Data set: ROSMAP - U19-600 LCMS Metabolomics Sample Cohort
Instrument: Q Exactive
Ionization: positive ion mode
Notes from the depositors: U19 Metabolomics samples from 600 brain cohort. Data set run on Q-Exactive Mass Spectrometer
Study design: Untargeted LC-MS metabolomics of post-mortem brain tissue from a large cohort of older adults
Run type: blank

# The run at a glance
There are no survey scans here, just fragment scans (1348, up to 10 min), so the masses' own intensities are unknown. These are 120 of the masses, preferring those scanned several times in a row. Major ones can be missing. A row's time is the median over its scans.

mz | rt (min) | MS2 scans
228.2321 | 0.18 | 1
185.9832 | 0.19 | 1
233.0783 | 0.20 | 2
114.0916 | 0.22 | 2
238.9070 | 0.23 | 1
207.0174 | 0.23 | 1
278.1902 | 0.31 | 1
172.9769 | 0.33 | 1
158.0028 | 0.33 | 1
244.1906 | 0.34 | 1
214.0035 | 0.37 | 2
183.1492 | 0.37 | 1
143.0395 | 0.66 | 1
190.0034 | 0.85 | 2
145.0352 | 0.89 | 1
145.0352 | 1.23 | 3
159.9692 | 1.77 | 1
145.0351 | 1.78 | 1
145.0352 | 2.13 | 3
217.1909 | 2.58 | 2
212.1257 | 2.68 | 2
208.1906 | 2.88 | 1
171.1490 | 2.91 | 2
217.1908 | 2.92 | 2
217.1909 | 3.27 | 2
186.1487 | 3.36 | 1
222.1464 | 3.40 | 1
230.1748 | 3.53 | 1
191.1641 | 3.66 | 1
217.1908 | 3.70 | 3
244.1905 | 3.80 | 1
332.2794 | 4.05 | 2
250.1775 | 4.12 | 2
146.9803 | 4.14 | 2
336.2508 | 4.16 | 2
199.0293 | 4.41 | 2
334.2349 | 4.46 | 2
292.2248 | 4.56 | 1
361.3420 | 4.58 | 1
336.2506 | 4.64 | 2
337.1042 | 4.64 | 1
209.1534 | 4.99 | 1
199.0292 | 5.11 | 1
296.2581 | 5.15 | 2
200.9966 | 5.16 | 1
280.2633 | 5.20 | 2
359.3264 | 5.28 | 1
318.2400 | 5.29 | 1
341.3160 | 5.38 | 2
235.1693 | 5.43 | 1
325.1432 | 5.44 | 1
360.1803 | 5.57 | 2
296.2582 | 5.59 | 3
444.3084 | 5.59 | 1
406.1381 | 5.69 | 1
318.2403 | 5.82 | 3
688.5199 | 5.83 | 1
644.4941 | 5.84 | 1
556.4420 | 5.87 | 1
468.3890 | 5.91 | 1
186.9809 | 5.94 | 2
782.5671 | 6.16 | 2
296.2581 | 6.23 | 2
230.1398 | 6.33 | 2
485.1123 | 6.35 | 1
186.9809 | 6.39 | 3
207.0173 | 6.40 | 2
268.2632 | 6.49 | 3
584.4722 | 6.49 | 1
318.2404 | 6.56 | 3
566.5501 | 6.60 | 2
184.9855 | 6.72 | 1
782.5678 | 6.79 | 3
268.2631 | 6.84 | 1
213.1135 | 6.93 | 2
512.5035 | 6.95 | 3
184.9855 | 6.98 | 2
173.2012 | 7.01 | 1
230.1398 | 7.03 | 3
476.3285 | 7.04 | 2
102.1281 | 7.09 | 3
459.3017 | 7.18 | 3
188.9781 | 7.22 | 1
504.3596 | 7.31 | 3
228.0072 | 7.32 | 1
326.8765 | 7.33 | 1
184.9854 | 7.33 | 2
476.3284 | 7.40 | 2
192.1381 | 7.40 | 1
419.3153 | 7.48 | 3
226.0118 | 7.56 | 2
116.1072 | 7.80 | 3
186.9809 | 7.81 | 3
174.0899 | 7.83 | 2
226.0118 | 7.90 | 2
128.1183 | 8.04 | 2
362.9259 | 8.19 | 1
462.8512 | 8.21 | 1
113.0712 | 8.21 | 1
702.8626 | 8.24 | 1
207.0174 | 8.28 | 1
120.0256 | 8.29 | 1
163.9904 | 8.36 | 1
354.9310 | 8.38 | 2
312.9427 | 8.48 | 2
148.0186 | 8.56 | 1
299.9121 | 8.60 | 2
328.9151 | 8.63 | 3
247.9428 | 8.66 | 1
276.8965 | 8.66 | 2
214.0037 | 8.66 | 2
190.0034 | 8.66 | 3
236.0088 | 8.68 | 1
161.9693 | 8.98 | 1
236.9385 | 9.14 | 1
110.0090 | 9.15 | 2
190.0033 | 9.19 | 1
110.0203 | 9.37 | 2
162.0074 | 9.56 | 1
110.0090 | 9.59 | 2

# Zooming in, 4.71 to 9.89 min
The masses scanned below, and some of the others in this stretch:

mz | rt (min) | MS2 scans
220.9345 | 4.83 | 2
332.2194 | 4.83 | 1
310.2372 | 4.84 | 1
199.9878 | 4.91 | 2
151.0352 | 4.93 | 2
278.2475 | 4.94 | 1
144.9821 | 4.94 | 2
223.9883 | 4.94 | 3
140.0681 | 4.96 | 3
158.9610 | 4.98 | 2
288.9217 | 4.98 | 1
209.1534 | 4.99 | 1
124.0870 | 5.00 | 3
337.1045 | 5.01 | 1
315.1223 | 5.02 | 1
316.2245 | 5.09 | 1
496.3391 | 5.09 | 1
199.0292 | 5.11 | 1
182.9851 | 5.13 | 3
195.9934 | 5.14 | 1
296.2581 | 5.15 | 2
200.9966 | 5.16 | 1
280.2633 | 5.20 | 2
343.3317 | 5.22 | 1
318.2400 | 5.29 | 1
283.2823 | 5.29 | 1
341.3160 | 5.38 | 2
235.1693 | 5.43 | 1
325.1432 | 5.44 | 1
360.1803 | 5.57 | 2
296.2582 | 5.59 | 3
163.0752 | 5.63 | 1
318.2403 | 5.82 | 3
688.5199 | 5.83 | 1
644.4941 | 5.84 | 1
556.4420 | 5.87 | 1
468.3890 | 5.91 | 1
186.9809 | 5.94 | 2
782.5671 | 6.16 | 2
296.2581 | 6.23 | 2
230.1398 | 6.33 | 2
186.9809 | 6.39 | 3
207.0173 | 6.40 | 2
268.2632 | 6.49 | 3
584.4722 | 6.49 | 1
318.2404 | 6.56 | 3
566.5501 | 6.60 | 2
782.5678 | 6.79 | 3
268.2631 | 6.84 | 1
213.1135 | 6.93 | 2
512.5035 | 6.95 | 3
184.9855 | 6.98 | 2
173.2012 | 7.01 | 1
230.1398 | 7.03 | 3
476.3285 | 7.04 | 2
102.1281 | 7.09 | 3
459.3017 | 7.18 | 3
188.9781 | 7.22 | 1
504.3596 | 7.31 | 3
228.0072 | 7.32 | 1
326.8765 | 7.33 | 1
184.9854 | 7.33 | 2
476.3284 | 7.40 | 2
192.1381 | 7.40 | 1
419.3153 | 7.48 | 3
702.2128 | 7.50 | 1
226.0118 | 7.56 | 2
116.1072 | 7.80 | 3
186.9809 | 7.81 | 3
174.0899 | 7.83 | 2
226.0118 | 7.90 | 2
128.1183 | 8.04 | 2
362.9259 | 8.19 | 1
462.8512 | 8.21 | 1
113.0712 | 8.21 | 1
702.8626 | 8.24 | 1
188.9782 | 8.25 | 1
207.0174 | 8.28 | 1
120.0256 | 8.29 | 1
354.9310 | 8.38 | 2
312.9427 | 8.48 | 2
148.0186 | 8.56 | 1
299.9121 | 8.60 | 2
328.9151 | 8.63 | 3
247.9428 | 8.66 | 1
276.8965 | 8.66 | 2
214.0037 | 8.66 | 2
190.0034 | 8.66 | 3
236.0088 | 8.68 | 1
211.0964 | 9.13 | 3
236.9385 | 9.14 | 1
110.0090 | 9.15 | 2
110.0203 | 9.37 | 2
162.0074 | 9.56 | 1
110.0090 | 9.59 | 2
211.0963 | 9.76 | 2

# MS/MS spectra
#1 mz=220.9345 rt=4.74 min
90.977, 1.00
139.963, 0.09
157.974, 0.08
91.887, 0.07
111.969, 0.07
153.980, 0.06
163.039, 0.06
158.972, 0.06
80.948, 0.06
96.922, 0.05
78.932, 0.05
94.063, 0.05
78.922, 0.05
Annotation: Reads as inorganic or metal-containing ion.

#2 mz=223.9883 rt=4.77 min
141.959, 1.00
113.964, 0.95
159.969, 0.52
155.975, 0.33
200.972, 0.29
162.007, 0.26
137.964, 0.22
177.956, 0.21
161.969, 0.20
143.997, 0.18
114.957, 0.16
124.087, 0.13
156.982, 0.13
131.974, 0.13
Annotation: Reads as inorganic or metal-containing ion.

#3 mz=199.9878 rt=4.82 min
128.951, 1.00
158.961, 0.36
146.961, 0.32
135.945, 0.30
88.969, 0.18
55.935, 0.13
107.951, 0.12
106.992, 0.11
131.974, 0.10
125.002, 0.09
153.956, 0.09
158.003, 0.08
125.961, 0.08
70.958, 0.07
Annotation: Reads as inorganic or metal-containing ion.

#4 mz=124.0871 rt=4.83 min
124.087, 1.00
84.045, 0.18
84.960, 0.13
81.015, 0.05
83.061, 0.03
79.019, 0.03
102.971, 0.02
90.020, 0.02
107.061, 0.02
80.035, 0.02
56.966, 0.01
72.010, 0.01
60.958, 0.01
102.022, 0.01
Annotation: Best ion formula, uncertain: C6H10N3+. A better scan would help confirm this.

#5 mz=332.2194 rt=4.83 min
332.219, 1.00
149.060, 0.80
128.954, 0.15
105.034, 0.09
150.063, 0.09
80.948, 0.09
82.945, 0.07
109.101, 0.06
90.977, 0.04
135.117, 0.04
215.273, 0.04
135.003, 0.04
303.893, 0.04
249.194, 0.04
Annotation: Best ion formula, uncertain: C18H31NNaO3+. A better scan would help confirm this.
Peak formulas, by exact mass:
- 105.034 = C7H5O+
- 109.101 = C8H13+
- 135.117 = C10H15+ (C8H16NNaO3 lost)
- 149.060 = C9H9O2+
- 332.219 = precursor

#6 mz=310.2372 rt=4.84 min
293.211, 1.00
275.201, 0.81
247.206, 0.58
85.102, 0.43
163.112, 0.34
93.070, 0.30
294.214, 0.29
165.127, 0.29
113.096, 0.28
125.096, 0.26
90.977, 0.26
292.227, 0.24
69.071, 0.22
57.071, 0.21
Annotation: Ion formula C18H32NO3+; adduct and structure open.
Peak formulas, by exact mass:
- 57.071 = C4H9+
- 69.071 = C5H9+
- 85.102 = C6H13+
- 93.070 = C7H9+
- 113.096 = C7H13O+ (C11H19NO2 lost)
- 125.096 = C8H13O+ (C10H19NO2 lost)
- 163.112 = C11H15O+ (C7H17NO2 lost)
- 165.127 = C11H17O+ (C7H15NO2 lost)
- 247.206 = C17H27O+ (CH5NO2 lost)
- 275.201 = C18H27O2+ (H2O + NH3 lost)
- 292.227 = C18H30NO2+ (H2O lost)
- 293.211 = C18H29O3+ (NH3 lost)

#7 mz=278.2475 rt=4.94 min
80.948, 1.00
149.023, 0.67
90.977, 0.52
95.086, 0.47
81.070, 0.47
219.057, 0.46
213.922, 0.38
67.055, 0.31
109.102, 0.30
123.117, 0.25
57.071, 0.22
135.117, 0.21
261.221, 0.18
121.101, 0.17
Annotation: Best ion formula, uncertain: C18H32NO+.
Peak formulas, by exact mass:
- 57.071 = C4H9+
- 67.055 = C5H7+
- 81.070 = C6H9+ (C12H23NO lost)
- 95.086 = C7H11+ (C11H21NO lost)
- 109.102 = C8H13+ (C10H19NO lost)
- 121.101 = C9H13+ (C9H19NO lost)
- 123.117 = C9H15+ (C9H17NO lost)
- 135.117 = C10H15+ (C8H17NO lost)
- 261.221 = C18H29O+ (NH3 lost)

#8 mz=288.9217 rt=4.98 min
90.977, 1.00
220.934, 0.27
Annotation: Reads as inorganic or metal-containing ion.

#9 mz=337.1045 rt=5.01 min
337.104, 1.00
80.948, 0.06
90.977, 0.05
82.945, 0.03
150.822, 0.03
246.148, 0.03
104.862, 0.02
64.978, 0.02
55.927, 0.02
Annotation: Best ion formula, uncertain: C18H18NaO5+. A better scan would help confirm this.

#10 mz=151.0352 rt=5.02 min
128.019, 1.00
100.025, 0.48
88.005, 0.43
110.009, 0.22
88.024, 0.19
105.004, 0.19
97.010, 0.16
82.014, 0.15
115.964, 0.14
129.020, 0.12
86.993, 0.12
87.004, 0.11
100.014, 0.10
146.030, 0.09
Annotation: Reads as magnesium adduct ion (MgC5H7N2O2+). A better scan would help confirm this.

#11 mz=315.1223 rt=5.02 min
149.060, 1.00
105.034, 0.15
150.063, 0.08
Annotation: Likely Diethylene glycol dibenzoate, O=C(OCCOCCOC(=O)c1ccccc1)c1ccccc1 (C18H18O5, [M+H]+).
Ranked candidates for C18H18O5 [M+H]+:
- 0.83 Diethylene glycol dibenzoate, O=C(OCCOCCOC(=O)c1ccccc1)c1ccccc1
- 0.17 something else
Peak formulas, by exact mass:
- 105.034 = C7H5O+ benzoyl
- 149.060 = C9H9O2+ (C9H10O3 lost)

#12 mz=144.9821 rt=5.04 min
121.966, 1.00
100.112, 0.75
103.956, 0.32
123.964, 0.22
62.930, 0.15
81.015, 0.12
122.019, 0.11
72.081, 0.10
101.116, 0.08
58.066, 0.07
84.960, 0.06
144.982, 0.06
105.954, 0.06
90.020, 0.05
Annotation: Reads as inorganic or metal-containing ion. A better scan would help confirm this.

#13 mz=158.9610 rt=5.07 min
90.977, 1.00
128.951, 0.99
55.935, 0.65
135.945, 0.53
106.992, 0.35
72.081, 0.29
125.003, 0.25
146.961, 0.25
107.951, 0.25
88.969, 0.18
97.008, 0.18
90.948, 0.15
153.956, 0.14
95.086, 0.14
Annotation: Reads as inorganic or metal-containing ion.

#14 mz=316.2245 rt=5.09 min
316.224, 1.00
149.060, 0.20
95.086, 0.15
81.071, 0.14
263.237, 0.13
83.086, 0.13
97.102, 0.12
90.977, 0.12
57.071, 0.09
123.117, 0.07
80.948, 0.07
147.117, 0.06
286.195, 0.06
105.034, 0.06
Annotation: Ion formula C18H31NNaO2+; adduct and structure open. This ion alone may not settle the call.
Peak formulas, by exact mass:
- 57.071 = C4H9+
- 81.071 = C6H9+
- 83.086 = C6H11+
- 95.086 = C7H11+
- 97.102 = C7H13+
- 105.034 = C7H5O+
- 123.117 = C9H15+ (C9H16NNaO2 lost)
- 147.117 = C11H15+ (C7H16NNaO2 lost)
- 149.060 = C9H9O2+
- 263.237 = C18H31O+ (NNaO lost)
- 316.224 = precursor

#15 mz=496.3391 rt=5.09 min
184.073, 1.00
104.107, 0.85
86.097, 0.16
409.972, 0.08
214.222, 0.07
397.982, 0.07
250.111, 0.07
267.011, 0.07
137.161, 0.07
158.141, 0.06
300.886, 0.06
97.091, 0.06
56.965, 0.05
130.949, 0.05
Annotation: [M+H]+ of LPC 16:0, C24H50NO7P (rule-based lipid annotation). Branching and the place of the chain on the backbone are not determined.
Peak formulas, by exact mass:
- 86.097 = C5H12N+
- 104.107 = C5H14NO+
- 184.073 = C5H15NO4P+

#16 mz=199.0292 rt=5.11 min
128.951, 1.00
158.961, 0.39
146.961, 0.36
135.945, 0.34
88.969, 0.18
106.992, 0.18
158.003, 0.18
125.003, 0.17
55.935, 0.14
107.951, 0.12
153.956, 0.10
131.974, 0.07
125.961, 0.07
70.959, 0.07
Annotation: Reads as inorganic or metal-containing ion.

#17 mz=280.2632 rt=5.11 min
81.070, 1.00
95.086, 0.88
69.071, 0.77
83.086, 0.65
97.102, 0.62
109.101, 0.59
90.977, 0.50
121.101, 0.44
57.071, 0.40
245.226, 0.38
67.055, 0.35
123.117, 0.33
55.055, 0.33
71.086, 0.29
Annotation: A weak lead: FA 18:2 amide, C18H33NO, [M+H]+.
Peak formulas, by exact mass:
- 55.055 = C4H7+
- 57.071 = C4H9+
- 67.055 = C5H7+
- 69.071 = C5H9+
- 71.086 = C5H11+
- 81.070 = C6H9+ (C12H25NO lost)
- 83.086 = C6H11+ (C12H23NO lost)
- 95.086 = C7H11+ (C11H23NO lost)
- 97.102 = C7H13+ (C11H21NO lost)
- 109.101 = C8H13+ (C10H21NO lost)
- 121.101 = C9H13+ (C9H21NO lost)
- 123.117 = C9H15+ (C9H19NO lost)
- 245.226 = C18H29+ (H2O + NH3 lost)

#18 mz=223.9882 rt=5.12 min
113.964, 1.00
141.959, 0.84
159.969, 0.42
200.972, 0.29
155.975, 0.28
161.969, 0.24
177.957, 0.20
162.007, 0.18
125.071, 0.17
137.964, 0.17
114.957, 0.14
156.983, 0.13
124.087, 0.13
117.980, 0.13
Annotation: Reads as inorganic or metal-containing ion.

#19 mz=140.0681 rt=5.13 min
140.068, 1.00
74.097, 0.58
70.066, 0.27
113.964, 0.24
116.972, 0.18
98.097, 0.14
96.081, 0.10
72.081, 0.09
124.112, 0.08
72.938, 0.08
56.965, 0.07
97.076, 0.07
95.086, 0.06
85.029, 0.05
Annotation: No formula scored well. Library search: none.

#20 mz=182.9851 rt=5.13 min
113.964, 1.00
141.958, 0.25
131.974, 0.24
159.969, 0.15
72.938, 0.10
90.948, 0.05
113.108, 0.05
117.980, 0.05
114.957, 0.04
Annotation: Reads as inorganic or metal-containing ion.

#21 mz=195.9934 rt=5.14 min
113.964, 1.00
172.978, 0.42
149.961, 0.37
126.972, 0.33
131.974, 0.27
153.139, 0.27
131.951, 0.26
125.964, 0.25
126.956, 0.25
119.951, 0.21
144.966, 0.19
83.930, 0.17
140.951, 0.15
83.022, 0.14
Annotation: Reads as inorganic or metal-containing ion.

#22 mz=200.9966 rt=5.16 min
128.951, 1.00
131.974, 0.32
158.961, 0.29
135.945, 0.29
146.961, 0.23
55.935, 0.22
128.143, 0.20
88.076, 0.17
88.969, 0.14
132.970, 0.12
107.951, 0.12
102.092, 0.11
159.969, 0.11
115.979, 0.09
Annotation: Reads as inorganic or metal-containing ion.

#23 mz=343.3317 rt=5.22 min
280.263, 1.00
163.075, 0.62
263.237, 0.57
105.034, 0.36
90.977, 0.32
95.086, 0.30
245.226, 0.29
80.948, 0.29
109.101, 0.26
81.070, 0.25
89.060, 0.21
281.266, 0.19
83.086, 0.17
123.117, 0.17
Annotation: Tentative formulas, best first: C20H43N2O2+ 0.28. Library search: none.

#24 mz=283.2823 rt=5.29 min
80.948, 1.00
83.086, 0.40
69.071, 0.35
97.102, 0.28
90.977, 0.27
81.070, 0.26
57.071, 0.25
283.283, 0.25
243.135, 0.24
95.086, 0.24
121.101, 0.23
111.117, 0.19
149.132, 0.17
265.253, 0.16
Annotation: Best ion formula, uncertain: C18H36NO+. The selected precursor is its M+1 isotope peak.

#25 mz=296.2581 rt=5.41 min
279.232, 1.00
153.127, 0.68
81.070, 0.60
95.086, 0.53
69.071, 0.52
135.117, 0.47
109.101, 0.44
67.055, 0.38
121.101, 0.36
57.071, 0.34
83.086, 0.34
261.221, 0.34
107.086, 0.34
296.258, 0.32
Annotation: Ion formula C18H34NO2+; adduct and structure open.
Peak formulas, by exact mass:
- 57.071 = C4H9+
- 67.055 = C5H7+
- 69.071 = C5H9+
- 81.070 = C6H9+
- 83.086 = C6H11+
- 95.086 = C7H11+
- 107.086 = C8H11+ (C10H23NO2 lost)
- 109.101 = C8H13+ (C10H21NO2 lost)
- 121.101 = C9H13+ (C9H21NO2 lost)
- 135.117 = C10H15+ (C8H19NO2 lost)
- 153.127 = C10H17O+ (C8H17NO lost)
- 261.221 = C18H29O+ (H2O + NH3 lost)
- 279.232 = C18H31O2+ (NH3 lost)
- 296.258 = precursor

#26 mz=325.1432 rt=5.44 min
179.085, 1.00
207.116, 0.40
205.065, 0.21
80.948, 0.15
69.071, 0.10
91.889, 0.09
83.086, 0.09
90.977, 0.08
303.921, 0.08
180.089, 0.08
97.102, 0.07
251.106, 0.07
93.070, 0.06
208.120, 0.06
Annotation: C20H21O4+; most likely C20H20O4 as [M+H]+. No structure assigned.
Peak formulas, by exact mass:
- 69.071 = C5H9+
- 83.086 = C6H11+
- 93.070 = C7H9+
- 97.102 = C7H13+
- 179.085 = C14H11+ (C6H10O4 lost)
- 205.065 = C15H9O+ (C5H12O3 lost)
- 207.116 = C16H15+ (C4H6O4 lost)

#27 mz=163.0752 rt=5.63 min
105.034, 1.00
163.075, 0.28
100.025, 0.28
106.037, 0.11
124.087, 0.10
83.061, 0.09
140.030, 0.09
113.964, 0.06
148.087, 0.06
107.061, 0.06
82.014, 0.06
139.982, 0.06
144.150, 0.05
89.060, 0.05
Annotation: Ion formula C10H11O2+; adduct and structure open.
Ranked candidates:
- 0.41 Benzoylacetone, CC(=O)CC(=O)c1ccccc1 as [M+H]+
- 0.06 Allyl benzoate, C=CCOC(=O)c1ccccc1 as [M+H]+
- 0.03 3-hydroxypropyl benzoate, O=C(OCCCO)c1ccccc1 as [M+H-H2O]+
- 0.50 something else
Peak formulas, by exact mass:
- 105.034 = C7H5O+ (C3H6O lost)
- 163.075 = precursor

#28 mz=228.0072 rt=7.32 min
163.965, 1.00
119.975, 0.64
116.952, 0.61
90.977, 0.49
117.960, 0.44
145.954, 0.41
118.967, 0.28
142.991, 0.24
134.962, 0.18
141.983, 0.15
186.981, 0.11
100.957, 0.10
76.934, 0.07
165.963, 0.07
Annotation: Reads as inorganic or metal-containing ion.

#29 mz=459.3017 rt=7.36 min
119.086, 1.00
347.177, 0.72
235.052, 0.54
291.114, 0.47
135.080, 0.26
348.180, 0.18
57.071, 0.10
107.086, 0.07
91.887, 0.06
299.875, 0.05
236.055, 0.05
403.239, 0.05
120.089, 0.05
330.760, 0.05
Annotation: C28H44O3P+; most likely C28H43O3P as [M+H]+. No structure assigned. Class: Benzene and substituted derivatives.
Ranked candidates for C28H43O3P [M+H]+:
- 0.28 bis(2,4-ditert-butylphenyl) hydrogen phosphite, CC(C)(C)c1ccc(OP(O)Oc2ccc(C(C)(C)C)cc2C(C)(C)C)c(C(C)(C)C)c1
- 0.05 CC(C)(C)c1cc(-c2cc(C(C)(C)C)cc(C(C)(C)C)c2OPO)c(O)c(C(C)(C)C)c1
- 0.05 bis(2,6-ditert-butylphenyl) hydrogen phosphite, CC(C)(C)c1cccc(C(C)(C)C)c1OP(O)Oc1c(C(C)(C)C)cccc1C(C)(C)C
- 0.04 bis(3,5-ditert-butylphenyl) hydrogen phosphite, CC(C)(C)c1cc(OP(O)Oc2cc(C(C)(C)C)cc(C(C)(C)C)c2)cc(C(C)(C)C)c1
- 0.04 bis(3,4-ditert-butylphenyl) hydrogen phosphite, CC(C)(C)c1ccc(OP(O)Oc2ccc(C(C)(C)C)c(C(C)(C)C)c2)cc1C(C)(C)C
- 0.54 something else
Peak formulas, by exact mass:
- 57.071 = C4H9+
- 107.086 = C8H11+
- 119.086 = C9H11+
- 235.052 = C12H12O3P+
- 347.177 = C20H28O3P+ (C8H16 lost)
- 403.239 = C24H36O3P+ (C4H8 lost)

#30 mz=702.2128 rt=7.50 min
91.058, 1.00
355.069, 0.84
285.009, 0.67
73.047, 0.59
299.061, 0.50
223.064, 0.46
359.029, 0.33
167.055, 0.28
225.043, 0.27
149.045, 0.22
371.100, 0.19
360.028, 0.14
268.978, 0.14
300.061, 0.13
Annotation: Reads as siloxane background ion.

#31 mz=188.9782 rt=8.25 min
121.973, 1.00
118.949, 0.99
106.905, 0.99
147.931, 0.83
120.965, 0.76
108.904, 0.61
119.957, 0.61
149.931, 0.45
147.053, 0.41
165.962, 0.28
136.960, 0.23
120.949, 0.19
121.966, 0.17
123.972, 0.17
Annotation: Reads as inorganic or metal-containing ion.

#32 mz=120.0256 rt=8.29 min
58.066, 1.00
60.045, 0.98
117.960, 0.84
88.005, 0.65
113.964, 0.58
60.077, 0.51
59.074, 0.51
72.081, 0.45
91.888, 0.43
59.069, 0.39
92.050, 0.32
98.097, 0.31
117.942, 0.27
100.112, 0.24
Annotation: No formula scored well. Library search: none.

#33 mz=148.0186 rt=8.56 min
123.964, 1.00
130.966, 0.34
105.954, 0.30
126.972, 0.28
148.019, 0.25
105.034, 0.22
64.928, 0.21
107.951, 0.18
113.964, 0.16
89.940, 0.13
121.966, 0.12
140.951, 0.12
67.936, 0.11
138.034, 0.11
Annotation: Reads as inorganic or metal-containing ion.

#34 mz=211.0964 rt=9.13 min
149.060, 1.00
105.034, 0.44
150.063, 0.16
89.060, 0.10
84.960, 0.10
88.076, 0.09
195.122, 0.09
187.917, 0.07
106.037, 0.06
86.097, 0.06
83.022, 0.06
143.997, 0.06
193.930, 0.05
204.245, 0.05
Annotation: Tentatively 2-(2-Hydroxyethoxy)ethyl benzoate, O=C(OCCOCCO)c1ccccc1 (C11H14O4, [M+H]+). The call may need more than this one scan.
Ranked candidates for C11H14O4 [M+H]+:
- 0.51 2-(2-Hydroxyethoxy)ethyl benzoate, O=C(OCCOCCO)c1ccccc1
- 0.49 something else
Peak formulas, by exact mass:
- 89.060 = C4H9O2+ (C7H6O2 lost)
- 105.034 = C7H5O+ (C4H10O3 lost)
- 149.060 = C9H9O2+ (C2H6O2 lost)

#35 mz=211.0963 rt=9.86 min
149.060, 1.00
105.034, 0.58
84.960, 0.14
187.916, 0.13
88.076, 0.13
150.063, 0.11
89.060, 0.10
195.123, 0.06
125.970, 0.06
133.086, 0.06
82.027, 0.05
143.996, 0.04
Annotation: Best ion formula, uncertain: C11H15O4+. The call may need more than this one scan.
Ranked candidates for C11H14O4 [M+H]+:
- 0.44 2-(2-Hydroxyethoxy)ethyl benzoate, O=C(OCCOCCO)c1ccccc1
- 0.56 something else
Peak formulas, by exact mass:
- 89.060 = C4H9O2+ (C7H6O2 lost)
- 105.034 = C7H5O+ (C4H10O3 lost)
- 149.060 = C9H9O2+ (C2H6O2 lost)

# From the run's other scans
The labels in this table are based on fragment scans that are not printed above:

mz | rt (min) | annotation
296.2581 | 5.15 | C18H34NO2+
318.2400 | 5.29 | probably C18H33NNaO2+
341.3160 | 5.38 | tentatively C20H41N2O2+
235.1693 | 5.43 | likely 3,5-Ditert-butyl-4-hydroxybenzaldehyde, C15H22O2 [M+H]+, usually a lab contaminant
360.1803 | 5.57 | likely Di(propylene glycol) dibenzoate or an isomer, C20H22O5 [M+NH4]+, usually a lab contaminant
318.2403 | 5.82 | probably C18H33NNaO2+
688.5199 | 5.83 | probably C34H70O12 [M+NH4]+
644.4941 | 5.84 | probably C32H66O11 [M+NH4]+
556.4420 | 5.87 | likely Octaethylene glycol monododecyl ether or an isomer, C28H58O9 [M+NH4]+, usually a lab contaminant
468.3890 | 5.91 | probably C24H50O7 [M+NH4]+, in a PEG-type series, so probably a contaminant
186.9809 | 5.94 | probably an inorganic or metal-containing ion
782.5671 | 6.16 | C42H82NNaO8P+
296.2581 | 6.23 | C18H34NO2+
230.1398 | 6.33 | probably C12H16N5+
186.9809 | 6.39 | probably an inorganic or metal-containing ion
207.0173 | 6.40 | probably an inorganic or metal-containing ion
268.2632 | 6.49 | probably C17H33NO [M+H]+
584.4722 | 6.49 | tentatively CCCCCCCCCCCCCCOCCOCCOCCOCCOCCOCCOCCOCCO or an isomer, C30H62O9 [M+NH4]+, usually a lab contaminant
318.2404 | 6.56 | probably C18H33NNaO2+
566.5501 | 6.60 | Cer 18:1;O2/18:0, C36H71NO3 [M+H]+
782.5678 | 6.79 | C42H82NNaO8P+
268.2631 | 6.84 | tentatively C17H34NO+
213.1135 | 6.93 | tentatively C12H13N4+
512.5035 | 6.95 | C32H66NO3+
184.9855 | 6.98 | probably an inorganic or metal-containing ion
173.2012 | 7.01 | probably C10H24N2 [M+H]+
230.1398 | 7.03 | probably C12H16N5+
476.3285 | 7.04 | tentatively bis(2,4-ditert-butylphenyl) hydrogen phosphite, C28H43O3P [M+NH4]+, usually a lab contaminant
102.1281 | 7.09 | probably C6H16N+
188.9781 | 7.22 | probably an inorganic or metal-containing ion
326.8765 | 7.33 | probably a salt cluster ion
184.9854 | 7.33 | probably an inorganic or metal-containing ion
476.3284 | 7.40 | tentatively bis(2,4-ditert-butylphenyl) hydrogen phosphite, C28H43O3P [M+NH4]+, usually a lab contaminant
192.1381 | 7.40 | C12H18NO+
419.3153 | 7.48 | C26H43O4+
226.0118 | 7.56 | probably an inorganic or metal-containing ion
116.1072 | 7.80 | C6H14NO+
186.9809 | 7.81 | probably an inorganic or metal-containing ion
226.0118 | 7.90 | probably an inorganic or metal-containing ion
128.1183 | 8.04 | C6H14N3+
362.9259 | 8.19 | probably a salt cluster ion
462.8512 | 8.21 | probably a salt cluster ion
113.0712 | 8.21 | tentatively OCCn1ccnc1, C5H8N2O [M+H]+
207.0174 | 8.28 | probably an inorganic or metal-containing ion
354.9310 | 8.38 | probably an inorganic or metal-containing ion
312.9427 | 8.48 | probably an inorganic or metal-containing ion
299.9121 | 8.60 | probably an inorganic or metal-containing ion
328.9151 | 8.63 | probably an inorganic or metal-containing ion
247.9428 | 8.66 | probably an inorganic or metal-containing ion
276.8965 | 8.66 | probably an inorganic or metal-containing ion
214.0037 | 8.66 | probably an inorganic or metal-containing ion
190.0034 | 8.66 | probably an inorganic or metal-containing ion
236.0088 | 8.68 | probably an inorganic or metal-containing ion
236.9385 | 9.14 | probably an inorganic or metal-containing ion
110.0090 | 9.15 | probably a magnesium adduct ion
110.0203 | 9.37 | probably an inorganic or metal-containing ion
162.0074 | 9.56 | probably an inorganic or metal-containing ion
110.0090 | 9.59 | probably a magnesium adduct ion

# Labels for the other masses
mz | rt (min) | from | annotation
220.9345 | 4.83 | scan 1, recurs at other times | probably an inorganic or metal-containing ion (perhaps background, or a peak's tail)
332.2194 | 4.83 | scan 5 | tentatively C18H31NNaO3+
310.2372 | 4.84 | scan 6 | C18H32NO3+
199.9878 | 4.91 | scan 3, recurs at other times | probably an inorganic or metal-containing ion (perhaps background, or a peak's tail)
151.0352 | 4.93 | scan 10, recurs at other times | probably a magnesium adduct ion (perhaps background, or a peak's tail)
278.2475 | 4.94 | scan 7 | tentatively C18H32NO+
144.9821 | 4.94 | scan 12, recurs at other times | probably an inorganic or metal-containing ion (perhaps background, or a peak's tail)
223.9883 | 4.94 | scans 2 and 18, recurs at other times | probably an inorganic or metal-containing ion (perhaps background, or a peak's tail)
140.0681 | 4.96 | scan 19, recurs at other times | not assigned (perhaps background, or a peak's tail)
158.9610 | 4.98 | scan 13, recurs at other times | probably an inorganic or metal-containing ion (perhaps background, or a peak's tail)
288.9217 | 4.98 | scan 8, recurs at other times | probably an inorganic or metal-containing ion (perhaps background, or a peak's tail)
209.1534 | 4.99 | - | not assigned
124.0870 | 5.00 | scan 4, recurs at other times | tentatively C6H10N3+ (perhaps background, or a peak's tail)
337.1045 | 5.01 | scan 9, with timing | probably [M+Na]+ of the molecule that gives 315.1223 (likely Diethylene glycol dibenzoate), usually a lab contaminant
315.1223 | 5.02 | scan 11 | likely Diethylene glycol dibenzoate, C18H18O5 [M+H]+, usually a lab contaminant
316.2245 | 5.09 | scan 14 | probably C18H31NNaO2+
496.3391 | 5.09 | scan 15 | LPC 16:0, C24H50NO7P [M+H]+
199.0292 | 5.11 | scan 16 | probably an inorganic or metal-containing ion
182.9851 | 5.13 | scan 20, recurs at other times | probably an inorganic or metal-containing ion (perhaps background, or a peak's tail)
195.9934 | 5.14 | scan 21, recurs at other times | probably an inorganic or metal-containing ion (perhaps background, or a peak's tail)
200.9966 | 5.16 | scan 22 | probably an inorganic or metal-containing ion
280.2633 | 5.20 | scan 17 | tentatively FA 18:2 amide, C18H33NO [M+H]+
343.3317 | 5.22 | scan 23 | not assigned
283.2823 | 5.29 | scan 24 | perhaps an isotope peak of C18H36NO+
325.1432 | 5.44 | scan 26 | probably C20H20O4 [M+H]+
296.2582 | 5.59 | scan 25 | C18H34NO2+
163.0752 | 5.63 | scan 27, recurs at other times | C10H11O2+ (perhaps background, or a peak's tail)
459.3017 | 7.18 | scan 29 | probably C28H43O3P [M+H]+
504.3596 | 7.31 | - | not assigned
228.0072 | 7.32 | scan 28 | probably an inorganic or metal-containing ion
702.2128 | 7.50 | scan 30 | probably a siloxane background ion
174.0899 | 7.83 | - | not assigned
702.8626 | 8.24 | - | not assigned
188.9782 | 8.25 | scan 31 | probably an inorganic or metal-containing ion
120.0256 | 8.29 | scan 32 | not assigned
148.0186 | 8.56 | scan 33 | probably an inorganic or metal-containing ion
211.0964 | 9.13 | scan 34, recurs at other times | tentatively 2-(2-Hydroxyethoxy)ethyl benzoate, C11H14O4 [M+H]+, usually a lab contaminant (perhaps background, or a peak's tail)
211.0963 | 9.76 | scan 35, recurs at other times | tentatively C11H15O4+ (perhaps background, or a peak's tail)

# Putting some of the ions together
- At 5.02 min, 2 masses probably come from one molecule, likely Diethylene glycol dibenzoate (C18H18O5), usually a lab contaminant: 315.1223 [M+H]+ and 337.1045 [M+Na]+.